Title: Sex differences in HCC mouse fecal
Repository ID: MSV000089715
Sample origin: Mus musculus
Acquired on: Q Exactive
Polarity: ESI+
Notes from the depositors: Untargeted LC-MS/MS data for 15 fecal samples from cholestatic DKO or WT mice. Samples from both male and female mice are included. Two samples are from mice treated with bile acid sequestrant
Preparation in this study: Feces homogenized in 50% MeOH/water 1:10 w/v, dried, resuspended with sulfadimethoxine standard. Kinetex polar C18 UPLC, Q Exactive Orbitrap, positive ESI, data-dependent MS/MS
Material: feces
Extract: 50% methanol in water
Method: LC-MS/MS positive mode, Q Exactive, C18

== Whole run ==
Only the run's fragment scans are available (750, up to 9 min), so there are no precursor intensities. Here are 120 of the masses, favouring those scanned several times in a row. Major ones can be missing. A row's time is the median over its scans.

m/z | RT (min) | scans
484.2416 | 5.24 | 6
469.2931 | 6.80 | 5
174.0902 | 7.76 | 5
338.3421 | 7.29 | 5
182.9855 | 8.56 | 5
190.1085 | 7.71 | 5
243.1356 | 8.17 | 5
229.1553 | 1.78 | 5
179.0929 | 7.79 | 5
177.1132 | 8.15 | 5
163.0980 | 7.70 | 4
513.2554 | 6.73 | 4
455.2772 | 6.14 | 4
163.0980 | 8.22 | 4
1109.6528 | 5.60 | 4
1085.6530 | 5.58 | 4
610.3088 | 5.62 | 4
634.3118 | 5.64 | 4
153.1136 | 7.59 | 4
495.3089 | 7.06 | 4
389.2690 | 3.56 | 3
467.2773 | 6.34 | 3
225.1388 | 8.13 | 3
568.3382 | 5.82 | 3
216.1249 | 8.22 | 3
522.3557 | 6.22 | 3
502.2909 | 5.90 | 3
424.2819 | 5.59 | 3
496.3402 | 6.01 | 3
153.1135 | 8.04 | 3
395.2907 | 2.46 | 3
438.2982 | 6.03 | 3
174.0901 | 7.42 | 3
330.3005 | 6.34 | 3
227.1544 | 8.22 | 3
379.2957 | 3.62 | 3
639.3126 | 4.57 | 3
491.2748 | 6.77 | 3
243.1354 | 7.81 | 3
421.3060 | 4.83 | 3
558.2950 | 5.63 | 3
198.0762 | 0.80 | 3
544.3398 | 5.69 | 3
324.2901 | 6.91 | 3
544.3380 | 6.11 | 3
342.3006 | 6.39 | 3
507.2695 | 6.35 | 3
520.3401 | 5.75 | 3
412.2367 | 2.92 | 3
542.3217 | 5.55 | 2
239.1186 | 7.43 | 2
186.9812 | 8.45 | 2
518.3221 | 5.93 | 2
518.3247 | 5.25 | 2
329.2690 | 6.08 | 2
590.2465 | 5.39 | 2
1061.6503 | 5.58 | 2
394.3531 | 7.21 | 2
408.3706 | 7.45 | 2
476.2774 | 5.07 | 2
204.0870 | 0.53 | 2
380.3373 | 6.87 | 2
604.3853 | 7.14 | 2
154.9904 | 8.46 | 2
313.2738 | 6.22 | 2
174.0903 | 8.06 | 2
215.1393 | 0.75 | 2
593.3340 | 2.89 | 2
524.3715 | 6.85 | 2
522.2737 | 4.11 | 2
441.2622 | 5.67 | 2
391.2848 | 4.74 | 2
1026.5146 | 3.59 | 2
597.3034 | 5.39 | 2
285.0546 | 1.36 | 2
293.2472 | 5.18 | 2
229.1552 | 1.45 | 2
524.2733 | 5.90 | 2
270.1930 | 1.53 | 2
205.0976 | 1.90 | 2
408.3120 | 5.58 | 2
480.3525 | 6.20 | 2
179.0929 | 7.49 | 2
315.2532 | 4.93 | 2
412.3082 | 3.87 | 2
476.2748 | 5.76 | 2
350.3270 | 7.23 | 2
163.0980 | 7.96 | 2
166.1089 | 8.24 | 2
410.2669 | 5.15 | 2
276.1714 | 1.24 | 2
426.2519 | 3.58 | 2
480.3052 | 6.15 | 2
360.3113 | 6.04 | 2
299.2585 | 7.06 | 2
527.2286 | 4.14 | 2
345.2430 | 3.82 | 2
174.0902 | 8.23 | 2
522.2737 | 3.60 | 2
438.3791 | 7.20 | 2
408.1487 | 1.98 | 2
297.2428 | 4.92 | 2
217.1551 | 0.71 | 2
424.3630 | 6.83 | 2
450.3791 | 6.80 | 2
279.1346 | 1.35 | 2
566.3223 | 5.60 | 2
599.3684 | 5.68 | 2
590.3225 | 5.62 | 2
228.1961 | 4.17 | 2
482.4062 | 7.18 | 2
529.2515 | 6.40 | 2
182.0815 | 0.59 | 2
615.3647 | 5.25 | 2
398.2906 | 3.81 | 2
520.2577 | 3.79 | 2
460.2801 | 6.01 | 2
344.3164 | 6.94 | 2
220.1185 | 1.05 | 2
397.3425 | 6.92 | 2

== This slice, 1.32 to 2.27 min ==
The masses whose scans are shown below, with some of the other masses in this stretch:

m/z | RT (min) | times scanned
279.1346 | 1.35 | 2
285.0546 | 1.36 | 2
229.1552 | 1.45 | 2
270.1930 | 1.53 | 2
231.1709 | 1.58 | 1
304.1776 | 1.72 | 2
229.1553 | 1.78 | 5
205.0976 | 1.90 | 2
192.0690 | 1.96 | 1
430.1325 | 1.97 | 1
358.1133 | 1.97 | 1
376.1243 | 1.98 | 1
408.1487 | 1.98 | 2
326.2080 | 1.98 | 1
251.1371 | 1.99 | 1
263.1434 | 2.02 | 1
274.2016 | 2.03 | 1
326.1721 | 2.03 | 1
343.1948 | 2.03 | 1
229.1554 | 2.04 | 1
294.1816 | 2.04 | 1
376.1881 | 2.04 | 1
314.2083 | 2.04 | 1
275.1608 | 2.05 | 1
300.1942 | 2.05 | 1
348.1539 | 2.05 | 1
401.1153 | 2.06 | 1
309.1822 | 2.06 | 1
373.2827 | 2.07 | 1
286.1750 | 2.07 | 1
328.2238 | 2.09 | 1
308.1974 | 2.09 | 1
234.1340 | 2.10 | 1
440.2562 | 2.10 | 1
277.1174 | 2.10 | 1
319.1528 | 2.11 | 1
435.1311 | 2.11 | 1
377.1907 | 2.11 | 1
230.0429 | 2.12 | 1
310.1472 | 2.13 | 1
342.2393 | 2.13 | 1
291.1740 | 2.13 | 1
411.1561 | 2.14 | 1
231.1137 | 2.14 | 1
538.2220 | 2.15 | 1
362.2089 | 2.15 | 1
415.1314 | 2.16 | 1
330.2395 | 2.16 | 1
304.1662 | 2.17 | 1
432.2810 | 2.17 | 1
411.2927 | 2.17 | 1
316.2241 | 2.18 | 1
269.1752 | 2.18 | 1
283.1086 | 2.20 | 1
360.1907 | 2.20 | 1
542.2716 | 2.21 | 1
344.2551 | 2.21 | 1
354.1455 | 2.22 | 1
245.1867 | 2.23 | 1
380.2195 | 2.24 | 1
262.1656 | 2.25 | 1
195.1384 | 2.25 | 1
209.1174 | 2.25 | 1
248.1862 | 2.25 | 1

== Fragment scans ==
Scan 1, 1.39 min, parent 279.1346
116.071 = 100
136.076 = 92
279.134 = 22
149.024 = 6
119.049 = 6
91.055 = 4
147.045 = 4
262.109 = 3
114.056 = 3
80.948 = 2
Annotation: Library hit: tyrosyl-proline; C14H18N2O4; [M+H]+; NC(Cc1ccc(O)cc1)C(=O)N1CCCC1C(=O)O. Compound class: Carboxylic acids and derivatives.
Peak assignments:
279.134 precursor
262.109 C14H16NO4+ loss of NH3
147.045 C9H7O2+
136.076 C8H10NO+ tyrosine immonium
119.049 C8H7O+
116.071 C5H10NO2+ (*N1CCCC1C(=O)O)
114.056 C5H8NO2+ (*N1CCCC1C(=O)O)
91.055 C7H7+ benzyl/tropylium

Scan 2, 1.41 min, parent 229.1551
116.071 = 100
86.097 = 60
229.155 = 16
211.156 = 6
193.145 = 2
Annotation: Tentatively H-Ile-Pro-OH, CCC(C)C(N)C(=O)N1CCCC1C(=O)O or a related isomer (C11H20N2O3, [M+H]+). Likely class: Carboxylic acids and derivatives.
Chance of each structure for C11H20N2O3 [M+H]+:
H-Ile-Pro-OH, CCC(C)C(N)C(=O)N1CCCC1C(=O)O, p=35%
Leucylproline, CC(C)CC(N)C(=O)N1CCCC1C(=O)O, p=14%
other, p=51%
Peak assignments:
229.155 precursor
116.071 C5H10NO2+
86.097 C5H12N+

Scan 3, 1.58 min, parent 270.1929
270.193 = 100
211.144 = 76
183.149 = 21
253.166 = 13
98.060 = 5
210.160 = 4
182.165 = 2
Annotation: Tentatively cyclo(L-Leu-Arg), CC(C)CC1NC(=O)C(CCCNC(=N)N)NC1=O or a related isomer (C12H23N5O2, [M+H]+). Likely class: Carboxylic acids and derivatives.
Chance of each structure for C12H23N5O2 [M+H]+:
cyclo(L-Leu-Arg), CC(C)CC1NC(=O)C(CCCNC(=N)N)NC1=O, p=36%
CCC(C)C1NC(=O)C(CCCNC(=N)N)NC1=O (in silico), p=8%
other, p=56%
Peak assignments:
270.193 precursor
253.166 C12H21N4O2+ loss of NH3
211.144 C11H19N2O2+ loss of CH5N3
210.160 C11H20N3O+ loss of CH4N2O
183.149 C10H19N2O+ loss of C2H5N3O
98.060 C5H8NO+

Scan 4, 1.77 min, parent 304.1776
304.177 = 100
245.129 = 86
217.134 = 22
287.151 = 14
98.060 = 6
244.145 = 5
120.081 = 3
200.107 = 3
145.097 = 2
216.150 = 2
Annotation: [M+H]+ of C15H21N5O2; probably N=C(N)NCCCC1NC(=O)C(Cc2ccccc2)NC1=O or a near isomer. Likely class: Carboxylic acids and derivatives.
Peak assignments:
304.177 precursor
287.151 C15H19N4O2+ loss of NH3
245.129 C14H17N2O2+ loss of CH5N3
244.145 C14H18N3O+ loss of CH4N2O
217.134 C13H17N2O+ loss of C2H5N3O
98.060 C5H8NO+

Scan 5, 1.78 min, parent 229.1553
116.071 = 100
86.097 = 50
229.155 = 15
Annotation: Likely formula C11H20N2O3 ([M+H]+, ion C11H21N2O3+). Likely class: Carboxylic acids and derivatives.
Chance of each structure for C11H20N2O3 [M+H]+:
H-Ile-Pro-OH, CCC(C)C(N)C(=O)N1CCCC1C(=O)O, p=29%
Leucylproline, CC(C)CC(N)C(=O)N1CCCC1C(=O)O, p=17%
other, p=54%
Peak assignments:
229.155 precursor
116.071 C5H10NO2+
86.097 C5H12N+

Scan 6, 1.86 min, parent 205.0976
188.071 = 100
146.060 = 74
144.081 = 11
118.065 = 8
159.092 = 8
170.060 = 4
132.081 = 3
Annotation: Level 2: Tryptophan | C11H12N2O2 | [M+H]+ | NC(Cc1c[nH]c2ccccc12)C(=O)O Alternative with the same formula: O=C(O)CNCc1c[nH]c2ccccc12. (Indoles and derivatives).
Peak assignments:
188.071 C11H10NO2+ loss of NH3
170.060 C11H8NO+ loss of H2O + NH3
159.092 C10H11N2+ loss of CH2O2
146.060 C9H8NO+ loss of C2H5NO
144.081 C10H10N+ loss of CH3NO2
132.081 C9H10N+ loss of C2H3NO2
118.065 C8H8N+ loss of C3H5NO2

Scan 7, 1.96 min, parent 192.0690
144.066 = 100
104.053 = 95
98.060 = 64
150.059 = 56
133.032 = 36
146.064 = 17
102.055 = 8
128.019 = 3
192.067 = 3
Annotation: [M+H]+ of N-acetyl-dl-methionine (C7H13NO3S); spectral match. CSCCC(NC(C)=O)C(=O)O The isomer CCCC(=O)NC(CS)C(=O)O fits about as well. Compound class: Carboxylic acids and derivatives.
Peak assignments:
150.059 C5H12NO2S+ loss of C2H2O
146.064 C6H12NOS+ loss of CH2O2
144.066 C6H10NO3+ loss of CH4S
133.032 C5H9O2S+ loss of C2H5NO
104.053 C4H10NS+ loss of C3H4O3
102.055 C4H8NO2+ loss of C3H6OS
98.060 C5H8NO+ loss of C2H6O2S

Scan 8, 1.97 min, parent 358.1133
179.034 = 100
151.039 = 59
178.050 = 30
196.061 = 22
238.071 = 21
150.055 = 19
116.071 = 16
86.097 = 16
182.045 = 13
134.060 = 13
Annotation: Ion formula C15H20NO9+; adduct and structure open. Likely class: Carboxylic acids and derivatives.
Peak assignments:
238.071 C11H12NO5+
196.061 C9H10NO4+
182.045 C8H8NO4+
179.034 C9H7O4+
178.050 C9H8NO3+
151.039 C8H7O3+
150.055 C8H8NO2+
134.060 C8H8NO+
116.071 C5H10NO2+
86.097 C5H12N+

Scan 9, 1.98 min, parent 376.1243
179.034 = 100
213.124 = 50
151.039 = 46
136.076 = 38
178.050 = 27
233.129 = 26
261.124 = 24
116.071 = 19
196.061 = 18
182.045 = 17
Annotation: Likely formula C15H21NO10 ([M+H]+, ion C15H22NO10+).
Peak assignments:
196.061 C9H10NO4+
182.045 C8H8NO4+
179.034 C9H7O4+
178.050 C9H8NO3+
151.039 C8H7O3+
136.076 C8H10NO+
116.071 C5H10NO2+

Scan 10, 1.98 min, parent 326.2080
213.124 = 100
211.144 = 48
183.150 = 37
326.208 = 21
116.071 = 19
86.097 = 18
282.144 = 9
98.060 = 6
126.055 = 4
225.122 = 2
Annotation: Likely formula C16H27N3O4 ([M+H]+, ion C16H28N3O4+). Likely class: Polypeptides.
Chance of each structure for C16H27N3O4 [M+H]+:
Ile-Pro-Pro, CCC(C)C(N)C(=O)N1CCCC1C(=O)N1CCCC1C(=O)O, p=47%
Leu-Pro-Pro, CC(C)CC(N)C(=O)N1CCCC1C(=O)N1CCCC1C(=O)O, p=32%
other, p=21%
Peak assignments:
326.208 precursor
213.124 C10H17N2O3+
211.144 C11H19N2O2+
183.150 C10H19N2O+
126.055 C6H8NO2+
116.071 C5H10NO2+
98.060 C5H8NO+
86.097 C5H12N+

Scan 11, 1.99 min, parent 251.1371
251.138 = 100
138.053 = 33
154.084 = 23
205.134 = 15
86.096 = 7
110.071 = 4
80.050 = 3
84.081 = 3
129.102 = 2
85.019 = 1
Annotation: Likely formula C11H20N2O3 ([M+Na]+, ion C11H20N2NaO3+). Likely class: Carboxylic acids and derivatives.
Chance of each structure for C11H20N2O3 [M+Na]+:
Leucylproline, CC(C)CC(N)C(=O)N1CCCC1C(=O)O, p=14%
H-Ile-Pro-OH, CCC(C)C(N)C(=O)N1CCCC1C(=O)O, p=8%
Pro-ile, CCC(C)C(NC(=O)C1CCCN1)C(=O)O, p=6%
other, p=72%
Peak assignments:
251.138 precursor
154.084 C6H13NNaO2+ loss of C5H7NO
138.053 C5H9NNaO2+
129.102 C6H13N2O+
86.096 C5H12N+
84.081 C5H10N+
80.050 C5H6N+

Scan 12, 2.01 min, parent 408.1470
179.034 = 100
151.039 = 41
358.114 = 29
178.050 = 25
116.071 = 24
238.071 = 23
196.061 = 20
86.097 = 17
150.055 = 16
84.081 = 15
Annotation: Tentative formulas, best first: C14H27NNaO11+, score 0.16. Low-mass fragments fit 116.071 C5H10NO2+, 86.097 C5H12N+, 84.081 C5H10N+. Commonly read as 86.097 (leucine or isoleucine immonium), 84.081 (lysine or pipecolate immonium), though other structures fit.

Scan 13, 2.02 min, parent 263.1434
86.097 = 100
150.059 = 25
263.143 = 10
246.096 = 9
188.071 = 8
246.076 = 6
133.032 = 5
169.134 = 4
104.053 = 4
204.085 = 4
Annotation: [M+H]+ of C11H22N2O3S; probably Leu-met, CSCCC(NC(=O)C(N)CC(C)C)C(=O)O or a near isomer. Likely class: Carboxylic acids and derivatives.
Chance of each structure for C11H22N2O3S [M+H]+:
Leu-met, CSCCC(NC(=O)C(N)CC(C)C)C(=O)O, p=38%
H-Ile-Met-OH, CCC(C)C(N)C(=O)NC(CCSC)C(=O)O, p=6%
other, p=56%
Peak assignments:
263.143 precursor
169.134 C9H17N2O+ loss of C2H6O2S
150.059 C5H12NO2S+
133.032 C5H9O2S+
104.053 C4H10NS+
86.097 C5H12N+

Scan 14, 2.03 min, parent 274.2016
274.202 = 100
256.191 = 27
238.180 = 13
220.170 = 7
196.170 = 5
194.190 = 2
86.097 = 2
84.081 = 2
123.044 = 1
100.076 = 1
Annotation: Likely formula C14H27NO4 ([M+H]+, ion C14H28NO4+).
Peak assignments:
274.202 precursor
256.191 C14H26NO3+ loss of H2O
238.180 C14H24NO2+ loss of 2 H2O
220.170 C14H22NO+ loss of 3 H2O
196.170 C12H22NO+ loss of C2H6O3
194.190 C13H24N+ loss of CH4O4
123.044 C7H7O2+
100.076 C5H10NO+
86.097 C5H12N+
84.081 C5H10N+

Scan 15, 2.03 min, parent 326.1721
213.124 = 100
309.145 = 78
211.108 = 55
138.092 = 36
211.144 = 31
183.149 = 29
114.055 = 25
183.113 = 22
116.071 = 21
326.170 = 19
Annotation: Likely formula C15H23N3O5 ([M+H]+, ion C15H24N3O5+).
Peak assignments:
326.170 precursor
309.145 C15H21N2O5+ loss of NH3
213.124 C10H17N2O3+
211.144 C11H19N2O2+
211.108 C10H15N2O3+
183.149 C10H19N2O+
183.113 C9H15N2O2+
138.092 C8H12NO+
116.071 C5H10NO2+
114.055 C5H8NO2+

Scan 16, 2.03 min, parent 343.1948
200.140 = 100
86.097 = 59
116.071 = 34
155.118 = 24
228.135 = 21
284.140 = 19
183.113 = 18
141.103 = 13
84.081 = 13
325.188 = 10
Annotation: Low-mass fragments fit 155.118 C8H15N2O+, 141.103 C7H13N2O+, 116.071 C5H10NO2+, 86.097 C5H12N+, 84.081 C5H10N+.

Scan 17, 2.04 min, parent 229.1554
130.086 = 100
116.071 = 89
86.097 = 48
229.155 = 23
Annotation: Elutes with scan 11, and the two masses fit one molecule, C11H20N2O3, as [M+Na]+ there and [M+H]+ here. The ion is then C11H21N2O3+.
Peak assignments:
229.155 precursor
130.086 C6H12NO2+ loss of C5H9NO
116.071 C5H10NO2+
86.097 C5H12N+

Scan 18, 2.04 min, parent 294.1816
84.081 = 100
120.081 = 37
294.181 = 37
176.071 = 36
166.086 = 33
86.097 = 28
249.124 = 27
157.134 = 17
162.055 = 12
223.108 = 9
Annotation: Ion formula C15H24N3O3+; adduct and structure open. Likely class: Carboxylic acids and derivatives.
Peak assignments:
294.181 precursor
249.124 C13H17N2O3+ loss of C2H7N
223.108 C11H15N2O3+ loss of C4H9N
176.071 C10H10NO2+
166.086 C9H12NO2+
162.055 C9H8NO2+
157.134 C8H17N2O+
120.081 C8H10N+
86.097 C5H12N+
84.081 C5H10N+

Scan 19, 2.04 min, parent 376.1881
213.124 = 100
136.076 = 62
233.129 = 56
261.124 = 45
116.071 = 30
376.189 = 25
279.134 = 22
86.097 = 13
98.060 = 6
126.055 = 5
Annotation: Tentatively Tyr-Pro-Pro, NC(Cc1ccc(O)cc1)C(=O)N1CCCC1C(=O)N1CCCC1C(=O)O or a related isomer (C19H25N3O5, [M+H]+). Likely class: Polypeptides.
Peak assignments:
376.189 precursor
279.134 C14H19N2O4+ loss of C5H7NO
261.124 C14H17N2O3+
233.129 C13H17N2O2+
213.124 C10H17N2O3+
136.076 C8H10NO+
126.055 C6H8NO2+
116.071 C5H10NO2+
98.060 C5H8NO+
86.097 C5H12N+

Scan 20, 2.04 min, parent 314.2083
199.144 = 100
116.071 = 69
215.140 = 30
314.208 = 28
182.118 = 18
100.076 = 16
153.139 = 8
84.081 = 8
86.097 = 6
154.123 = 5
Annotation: Likely formula C15H27N3O4 ([M+H]+, ion C15H28N3O4+). Likely class: Carboxylic acids and derivatives.
Peak assignments:
314.208 precursor
215.140 C10H19N2O3+ loss of C5H9NO
199.144 C10H19N2O2+
182.118 C10H16NO2+
154.123 C9H16NO+
153.139 C9H17N2+
116.071 C5H10NO2+
100.076 C5H10NO+
86.097 C5H12N+
84.081 C5H10N+

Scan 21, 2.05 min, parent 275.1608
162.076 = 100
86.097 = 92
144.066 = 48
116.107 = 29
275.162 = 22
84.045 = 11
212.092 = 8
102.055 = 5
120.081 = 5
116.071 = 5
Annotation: Likely formula C12H22N2O5 ([M+H]+, ion C12H23N2O5+). Likely class: Carboxylic acids and derivatives.
Chance of each structure for C12H22N2O5 [M+H]+:
COC(=O)C(CCC(=O)O)NC(=O)C(N)CC(C)C (in silico), p=11%
other, p=89%
Peak assignments:
275.162 precursor
212.092 C10H14NO4+
162.076 C6H12NO4+
144.066 C6H10NO3+
120.081 C8H10N+
116.107 C6H14NO+
116.071 C5H10NO2+
102.055 C4H8NO2+
86.097 C5H12N+
84.045 C4H6NO+

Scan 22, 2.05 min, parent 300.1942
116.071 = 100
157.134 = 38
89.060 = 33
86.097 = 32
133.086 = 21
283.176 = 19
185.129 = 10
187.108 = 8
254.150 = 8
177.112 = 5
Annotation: Low-mass fragments fit 116.071 C5H10NO2+, 89.060 C4H9O2+, 86.097 C5H12N+. Commonly read as 89.060 (polyethylene glycol unit), 86.097 (leucine or isoleucine immonium), though other structures fit.

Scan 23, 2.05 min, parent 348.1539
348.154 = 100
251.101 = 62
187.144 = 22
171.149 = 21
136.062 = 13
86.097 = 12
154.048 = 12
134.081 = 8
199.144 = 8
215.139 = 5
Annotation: Appears at about the same time as scan 15, and the two masses fit one molecule, C15H23N3O5, as [M+H]+ there and [M+Na]+ here. That would make the ion C15H23N3NaO5+.
Chance of each structure for C15H23N3O5 [M+Na]+:
O=C(O)C1CCCN1C(=O)C1CCCN1C(=O)C1CC(O)CN1, p=16%
CC(=O)NC(C)C(=O)N1CCCC1C(=O)N1CCCC1C(=O)O (in silico), p=7%
other, p=77%
Peak assignments:
348.154 precursor
251.101 C10H16N2NaO4+ loss of C5H7NO
215.139 C10H19N2O3+
199.144 C10H19N2O2+
187.144 C9H19N2O2+
171.149 C9H19N2O+
154.048 C5H9NNaO3+
134.081 C5H12NO3+
86.097 C5H12N+

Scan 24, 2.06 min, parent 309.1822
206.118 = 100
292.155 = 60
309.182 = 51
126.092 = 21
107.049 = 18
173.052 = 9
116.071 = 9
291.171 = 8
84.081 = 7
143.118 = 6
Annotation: Ion formula C16H25N2O4+; adduct and structure open.
Chance of each structure for C16H24N2O4 [M+H]+:
NCCCN(CCCC(=O)O)C(=O)CCc1ccc(O)cc1 (in silico), p=14%
other, p=86%
Peak assignments:
309.182 precursor
292.155 C16H22NO4+ loss of NH3
291.171 C16H23N2O3+ loss of H2O
206.118 C12H16NO2+
143.118 C7H15N2O+
126.092 C7H12NO+
116.071 C5H10NO2+
107.049 C7H7O+
84.081 C5H10N+

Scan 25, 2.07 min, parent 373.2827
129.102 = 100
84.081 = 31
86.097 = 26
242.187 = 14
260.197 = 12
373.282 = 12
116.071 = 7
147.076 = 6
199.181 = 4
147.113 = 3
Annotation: Tentatively Lys-Ile-Leu, CCC(C)C(NC(=O)C(N)CCCCN)C(=O)NC(CC(C)C)C(=O)O or a related isomer (C18H36N4O4, [M+H]+). Likely class: Polypeptides.
Peak assignments:
373.282 precursor
260.197 C12H26N3O3+
242.187 C12H24N3O2+
147.076 C5H11N2O3+
129.102 C6H13N2O+
116.071 C5H10NO2+
86.097 C5H12N+
84.081 C5H10N+

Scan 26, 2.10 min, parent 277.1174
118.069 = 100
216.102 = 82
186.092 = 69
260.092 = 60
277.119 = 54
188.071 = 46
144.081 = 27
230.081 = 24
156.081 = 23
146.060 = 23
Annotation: Low-mass fragments fit 156.081 C11H10N+, 144.081 C10H10N+.

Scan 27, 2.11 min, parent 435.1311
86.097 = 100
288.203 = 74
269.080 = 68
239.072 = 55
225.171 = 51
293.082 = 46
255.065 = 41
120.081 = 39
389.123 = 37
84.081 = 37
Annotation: Low-mass fragments fit 120.081 C8H10N+, 86.097 C5H12N+, 84.081 C5H10N+. Commonly read as 120.081 (phenylalanine immonium), 86.097 (leucine or isoleucine immonium), 84.081 (lysine or pipecolate immonium), though other structures fit.

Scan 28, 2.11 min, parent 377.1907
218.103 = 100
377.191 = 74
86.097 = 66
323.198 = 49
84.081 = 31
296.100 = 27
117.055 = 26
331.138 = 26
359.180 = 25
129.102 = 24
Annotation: Likely formula C16H28N2O8 ([M+H]+, ion C16H29N2O8+). A better scan would help confirm this.
Peak assignments:
377.191 precursor
359.180 C16H27N2O7+ loss of H2O
218.103 C9H16NO5+
129.102 C6H13N2O+
117.055 C5H9O3+
86.097 C5H12N+
84.081 C5H10N+

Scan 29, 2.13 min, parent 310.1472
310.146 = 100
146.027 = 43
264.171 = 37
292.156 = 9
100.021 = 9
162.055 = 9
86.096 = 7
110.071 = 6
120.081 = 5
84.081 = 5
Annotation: Low-mass fragments fit 120.081 C8H10N+, 110.071 C5H8N3+, 86.096 C5H12N+, 84.081 C5H10N+. Commonly read as 86.096 (leucine or isoleucine immonium), though other structures fit.

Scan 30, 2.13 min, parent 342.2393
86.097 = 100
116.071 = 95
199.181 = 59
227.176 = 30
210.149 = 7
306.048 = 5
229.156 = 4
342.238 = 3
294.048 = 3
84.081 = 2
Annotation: Tentatively Ile-Ile-Pro, CCC(C)C(N)C(=O)NC(C(=O)N1CCCC1C(=O)O)C(C)CC or a related isomer (C17H31N3O4, [M+H]+). Likely class: Carboxylic acids and derivatives.
Chance of each structure for C17H31N3O4 [M+H]+:
Ile-Ile-Pro, CCC(C)C(N)C(=O)NC(C(=O)N1CCCC1C(=O)O)C(C)CC, p=25%
Ile-Leu-Pro, CCC(C)C(N)C(=O)NC(CC(C)C)C(=O)N1CCCC1C(=O)O, p=8%
Leu-Ile-Pro, CCC(C)C(NC(=O)C(N)CC(C)C)C(=O)N1CCCC1C(=O)O, p=5%
Leu-Leu-Pro, CC(C)CC(N)C(=O)NC(CC(C)C)C(=O)N1CCCC1C(=O)O, p=5%
other, p=57%
Peak assignments:
342.238 precursor
227.176 C12H23N2O2+
210.149 C12H20NO2+
199.181 C11H23N2O+
116.071 C5H10NO2+
86.097 C5H12N+

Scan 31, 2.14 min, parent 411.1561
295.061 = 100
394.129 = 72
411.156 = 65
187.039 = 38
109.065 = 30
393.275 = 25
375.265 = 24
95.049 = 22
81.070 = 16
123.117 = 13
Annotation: Ion formula probably C22H23N2O6+.
Peak assignments:
411.156 precursor
394.129 C22H20NO6+ loss of NH3
295.061 C17H11O5+
187.039 C11H7O3+
123.117 C9H15+
109.065 C7H9O+
95.049 C6H7O+
81.070 C6H9+

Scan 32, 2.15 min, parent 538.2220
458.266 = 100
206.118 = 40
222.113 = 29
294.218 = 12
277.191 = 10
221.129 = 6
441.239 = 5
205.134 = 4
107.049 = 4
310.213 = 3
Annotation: Likely formula C25H35N3O8S ([M+H]+, ion C25H36N3O8S+).
Peak assignments:
458.266 C25H36N3O5+ loss of SO3
441.239 C25H33N2O5+ loss of H3NO3S
294.218 C16H28N3O2+
277.191 C16H25N2O2+
222.113 C12H16NO3+
221.129 C12H17N2O2+
206.118 C12H16NO2+

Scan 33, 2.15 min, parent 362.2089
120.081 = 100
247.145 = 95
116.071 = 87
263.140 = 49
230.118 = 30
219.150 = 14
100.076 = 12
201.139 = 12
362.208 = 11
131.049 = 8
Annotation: Tentatively Val-Phe-Pro, CC(C)C(N)C(=O)NC(Cc1ccccc1)C(=O)N1CCCC1C(=O)O or a related isomer (C19H27N3O4, [M+H]+). Likely class: Carboxylic acids and derivatives.
Peak assignments:
362.208 precursor
263.140 C14H19N2O3+ loss of C5H9NO
247.145 C14H19N2O2+
230.118 C14H16NO2+
219.150 C13H19N2O+
201.139 C13H17N2+
131.049 C9H7O+
120.081 C8H10N+
116.071 C5H10NO2+
100.076 C5H10NO+

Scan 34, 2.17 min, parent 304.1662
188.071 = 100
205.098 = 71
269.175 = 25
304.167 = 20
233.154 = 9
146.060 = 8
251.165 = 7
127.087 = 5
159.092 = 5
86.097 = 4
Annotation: Tentatively Val-trp, CC(C)C(N)C(=O)NC(Cc1c[nH]c2ccccc12)C(=O)O or a related isomer (C16H21N3O3, [M+H]+). Likely class: Carboxylic acids and derivatives.
Peak assignments:
304.167 precursor
233.154 C15H21O2+ loss of CHN3O
205.098 C11H13N2O2+ loss of C5H9NO
188.071 C11H10NO2+
159.092 C10H11N2+
146.060 C9H8NO+
127.087 C6H11N2O+
86.097 C5H12N+

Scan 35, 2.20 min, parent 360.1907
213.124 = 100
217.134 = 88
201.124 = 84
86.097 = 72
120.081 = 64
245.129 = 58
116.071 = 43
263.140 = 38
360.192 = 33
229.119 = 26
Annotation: Likely formula C19H25N3O4 ([M+H]+, ion C19H26N3O4+).
Chance of each structure for C19H25N3O4 [M+H]+:
Phe-Pro-Pro, NC(Cc1ccccc1)C(=O)N1CCCC1C(=O)N1CCCC1C(=O)O, p=26%
Pro-Phe-Pro, O=C(NC(Cc1ccccc1)C(=O)N1CCCC1C(=O)O)C1CCCN1, p=7%
other, p=67%
Peak assignments:
360.192 precursor
263.140 C14H19N2O3+ loss of C5H7NO
245.129 C14H17N2O2+
229.119 C10H17N2O4+
217.134 C13H17N2O+
213.124 C10H17N2O3+
201.124 C9H17N2O3+
120.081 C8H10N+
116.071 C5H10NO2+
86.097 C5H12N+

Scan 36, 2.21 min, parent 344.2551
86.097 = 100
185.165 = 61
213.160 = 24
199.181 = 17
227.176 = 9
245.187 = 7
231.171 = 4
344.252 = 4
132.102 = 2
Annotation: Tentatively Val-Leu-Ile, CCC(C)C(NC(=O)C(CC(C)C)NC(=O)C(N)C(C)C)C(=O)O or a related isomer (C17H33N3O4, [M+H]+). Likely class: Polypeptides.
Peak assignments:
344.252 precursor
245.187 C12H25N2O3+ loss of C5H9NO
231.171 C11H23N2O3+
227.176 C12H23N2O2+
213.160 C11H21N2O2+
199.181 C11H23N2O+
185.165 C10H21N2O+
86.097 C5H12N+

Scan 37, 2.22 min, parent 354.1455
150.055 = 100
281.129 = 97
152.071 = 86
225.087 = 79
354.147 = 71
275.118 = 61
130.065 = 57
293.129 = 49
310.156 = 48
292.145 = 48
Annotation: Likely formula C19H19N3O4 ([M+H]+, ion C19H20N3O4+).
Chance of each structure for C19H19N3O4 [M+H]+:
Cc1ncc(CO)c(C2NC(C(=O)O)Cc3c2[nH]c2ccccc32)c1O, p=46%
Cc1ncc(CO)c(C=NC(Cc2c[nH]c3ccccc23)C(=O)O)c1O, p=9%
O=C(O)C1=CC(=CC=NC(Cc2c[nH]c3ccccc23)C(=O)O)CCN1, p=3%
other, p=42%
Peak assignments:
354.147 precursor
310.156 C18H20N3O2+ loss of CO2
293.129 C18H17N2O2+ loss of CH3NO2
292.145 C18H18N3O+ loss of CH2O3
281.129 C17H17N2O2+ loss of C2H3NO2
275.118 C18H15N2O+ loss of CH5NO3
225.087 C10H13N2O4+
152.071 C8H10NO2+
150.055 C8H8NO2+
130.065 C9H8N+

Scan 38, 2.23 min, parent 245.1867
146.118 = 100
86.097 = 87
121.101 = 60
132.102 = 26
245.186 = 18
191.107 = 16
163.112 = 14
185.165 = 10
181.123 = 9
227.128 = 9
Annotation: Likely formula C12H24N2O3 ([M+H]+, ion C12H25N2O3+). Likely class: Carboxylic acids and derivatives.
Peak assignments:
245.186 precursor
185.165 C10H21N2O+ loss of C2H4O2
181.123 C11H17O2+
163.112 C11H15O+
146.118 C7H16NO2+ loss of C5H9NO
132.102 C6H14NO2+
121.101 C9H13+
86.097 C5H12N+

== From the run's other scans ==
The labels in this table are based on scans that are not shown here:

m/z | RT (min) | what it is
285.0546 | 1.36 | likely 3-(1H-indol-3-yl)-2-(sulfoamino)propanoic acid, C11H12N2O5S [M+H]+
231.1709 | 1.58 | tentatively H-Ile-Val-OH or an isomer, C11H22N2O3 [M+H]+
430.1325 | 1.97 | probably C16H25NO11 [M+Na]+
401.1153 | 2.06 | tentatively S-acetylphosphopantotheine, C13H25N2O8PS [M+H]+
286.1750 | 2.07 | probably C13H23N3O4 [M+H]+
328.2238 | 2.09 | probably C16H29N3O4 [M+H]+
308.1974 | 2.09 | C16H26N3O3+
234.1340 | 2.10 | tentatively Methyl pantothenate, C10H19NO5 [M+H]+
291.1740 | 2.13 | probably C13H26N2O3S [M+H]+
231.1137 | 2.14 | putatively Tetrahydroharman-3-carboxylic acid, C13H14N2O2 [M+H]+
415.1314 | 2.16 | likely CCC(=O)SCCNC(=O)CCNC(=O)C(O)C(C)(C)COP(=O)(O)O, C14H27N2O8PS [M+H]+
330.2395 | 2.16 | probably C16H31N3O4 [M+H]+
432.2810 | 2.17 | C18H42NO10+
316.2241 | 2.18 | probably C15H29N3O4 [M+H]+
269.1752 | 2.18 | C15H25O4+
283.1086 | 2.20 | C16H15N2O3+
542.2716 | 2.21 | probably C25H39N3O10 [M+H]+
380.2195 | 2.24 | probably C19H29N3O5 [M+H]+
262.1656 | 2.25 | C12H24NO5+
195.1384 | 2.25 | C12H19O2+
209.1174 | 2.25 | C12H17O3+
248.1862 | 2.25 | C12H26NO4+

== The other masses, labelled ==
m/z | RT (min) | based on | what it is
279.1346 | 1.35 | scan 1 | putatively tyrosyl-proline, C14H18N2O4 [M+H]+
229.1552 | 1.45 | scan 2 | tentatively H-Ile-Pro-OH or an isomer, C11H20N2O3 [M+H]+
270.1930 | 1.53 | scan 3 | tentatively cyclo(L-Leu-Arg) or an isomer, C12H23N5O2 [M+H]+
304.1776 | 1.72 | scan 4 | likely N=C(N)NCCCC1NC(=O)C(Cc2ccccc2)NC1=O or an isomer, C15H21N5O2 [M+H]+
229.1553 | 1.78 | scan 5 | probably C11H20N2O3 [M+H]+
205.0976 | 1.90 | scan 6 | putatively Tryptophan or an isomer, C11H12N2O2 [M+H]+
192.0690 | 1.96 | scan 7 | putatively N-acetyl-dl-methionine or an isomer, C7H13NO3S [M+H]+
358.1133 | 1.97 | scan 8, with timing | probably [M+H-H2O]+ of the molecule that gives 376.1243 (C15H21NO10)
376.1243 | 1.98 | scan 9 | probably C15H21NO10 [M+H]+
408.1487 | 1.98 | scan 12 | unassigned
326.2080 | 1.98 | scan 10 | probably C16H27N3O4 [M+H]+
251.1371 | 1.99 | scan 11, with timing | probably [M+Na]+ of the molecule that gives 229.1554 (C11H20N2O3)
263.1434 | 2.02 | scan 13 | likely Leu-met or an isomer, C11H22N2O3S [M+H]+
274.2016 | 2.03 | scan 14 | probably C14H27NO4 [M+H]+
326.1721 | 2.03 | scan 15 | probably C15H23N3O5 [M+H]+
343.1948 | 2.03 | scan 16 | unassigned
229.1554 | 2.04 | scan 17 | probably C11H20N2O3 [M+H]+
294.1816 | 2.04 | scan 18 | C15H24N3O3+
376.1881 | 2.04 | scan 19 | tentatively Tyr-Pro-Pro or an isomer, C19H25N3O5 [M+H]+
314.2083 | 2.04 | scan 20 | probably C15H27N3O4 [M+H]+
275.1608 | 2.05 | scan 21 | probably C12H22N2O5 [M+H]+
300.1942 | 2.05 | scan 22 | unassigned
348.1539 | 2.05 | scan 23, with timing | probably [M+Na]+ of the molecule that gives 326.1721 (C15H23N3O5)
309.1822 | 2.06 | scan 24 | C16H25N2O4+
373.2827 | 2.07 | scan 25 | tentatively Lys-Ile-Leu or an isomer, C18H36N4O4 [M+H]+
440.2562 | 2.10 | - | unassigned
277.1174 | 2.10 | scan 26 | unassigned
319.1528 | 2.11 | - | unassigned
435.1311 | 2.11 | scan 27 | unassigned
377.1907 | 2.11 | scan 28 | probably C16H28N2O8 [M+H]+
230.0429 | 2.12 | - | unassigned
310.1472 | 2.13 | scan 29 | unassigned
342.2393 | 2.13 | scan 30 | tentatively Ile-Ile-Pro or an isomer, C17H31N3O4 [M+H]+
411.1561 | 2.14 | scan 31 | tentatively C22H23N2O6+
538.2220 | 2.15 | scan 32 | probably C25H35N3O8S [M+H]+
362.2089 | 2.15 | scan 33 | tentatively Val-Phe-Pro or an isomer, C19H27N3O4 [M+H]+
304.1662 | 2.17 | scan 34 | tentatively Val-trp or an isomer, C16H21N3O3 [M+H]+
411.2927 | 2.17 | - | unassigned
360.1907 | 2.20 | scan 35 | probably C19H25N3O4 [M+H]+
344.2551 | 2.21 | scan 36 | tentatively Val-Leu-Ile or an isomer, C17H33N3O4 [M+H]+
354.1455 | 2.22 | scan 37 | probably C19H19N3O4 [M+H]+
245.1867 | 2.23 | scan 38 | probably C12H24N2O3 [M+H]+

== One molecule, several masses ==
- At 1.98 min, 2 masses probably come from one molecule, C15H21NO10: 376.1243 [M+H]+ and 358.1133 [M+H-H2O]+.
- At 2.03 min, 2 masses probably come from one molecule, C15H23N3O5: 326.1721 [M+H]+ and 348.1539 [M+Na]+.
- At 2.04 min, 2 masses probably come from one molecule, C11H20N2O3: 229.1554 [M+H]+ and 251.1371 [M+Na]+.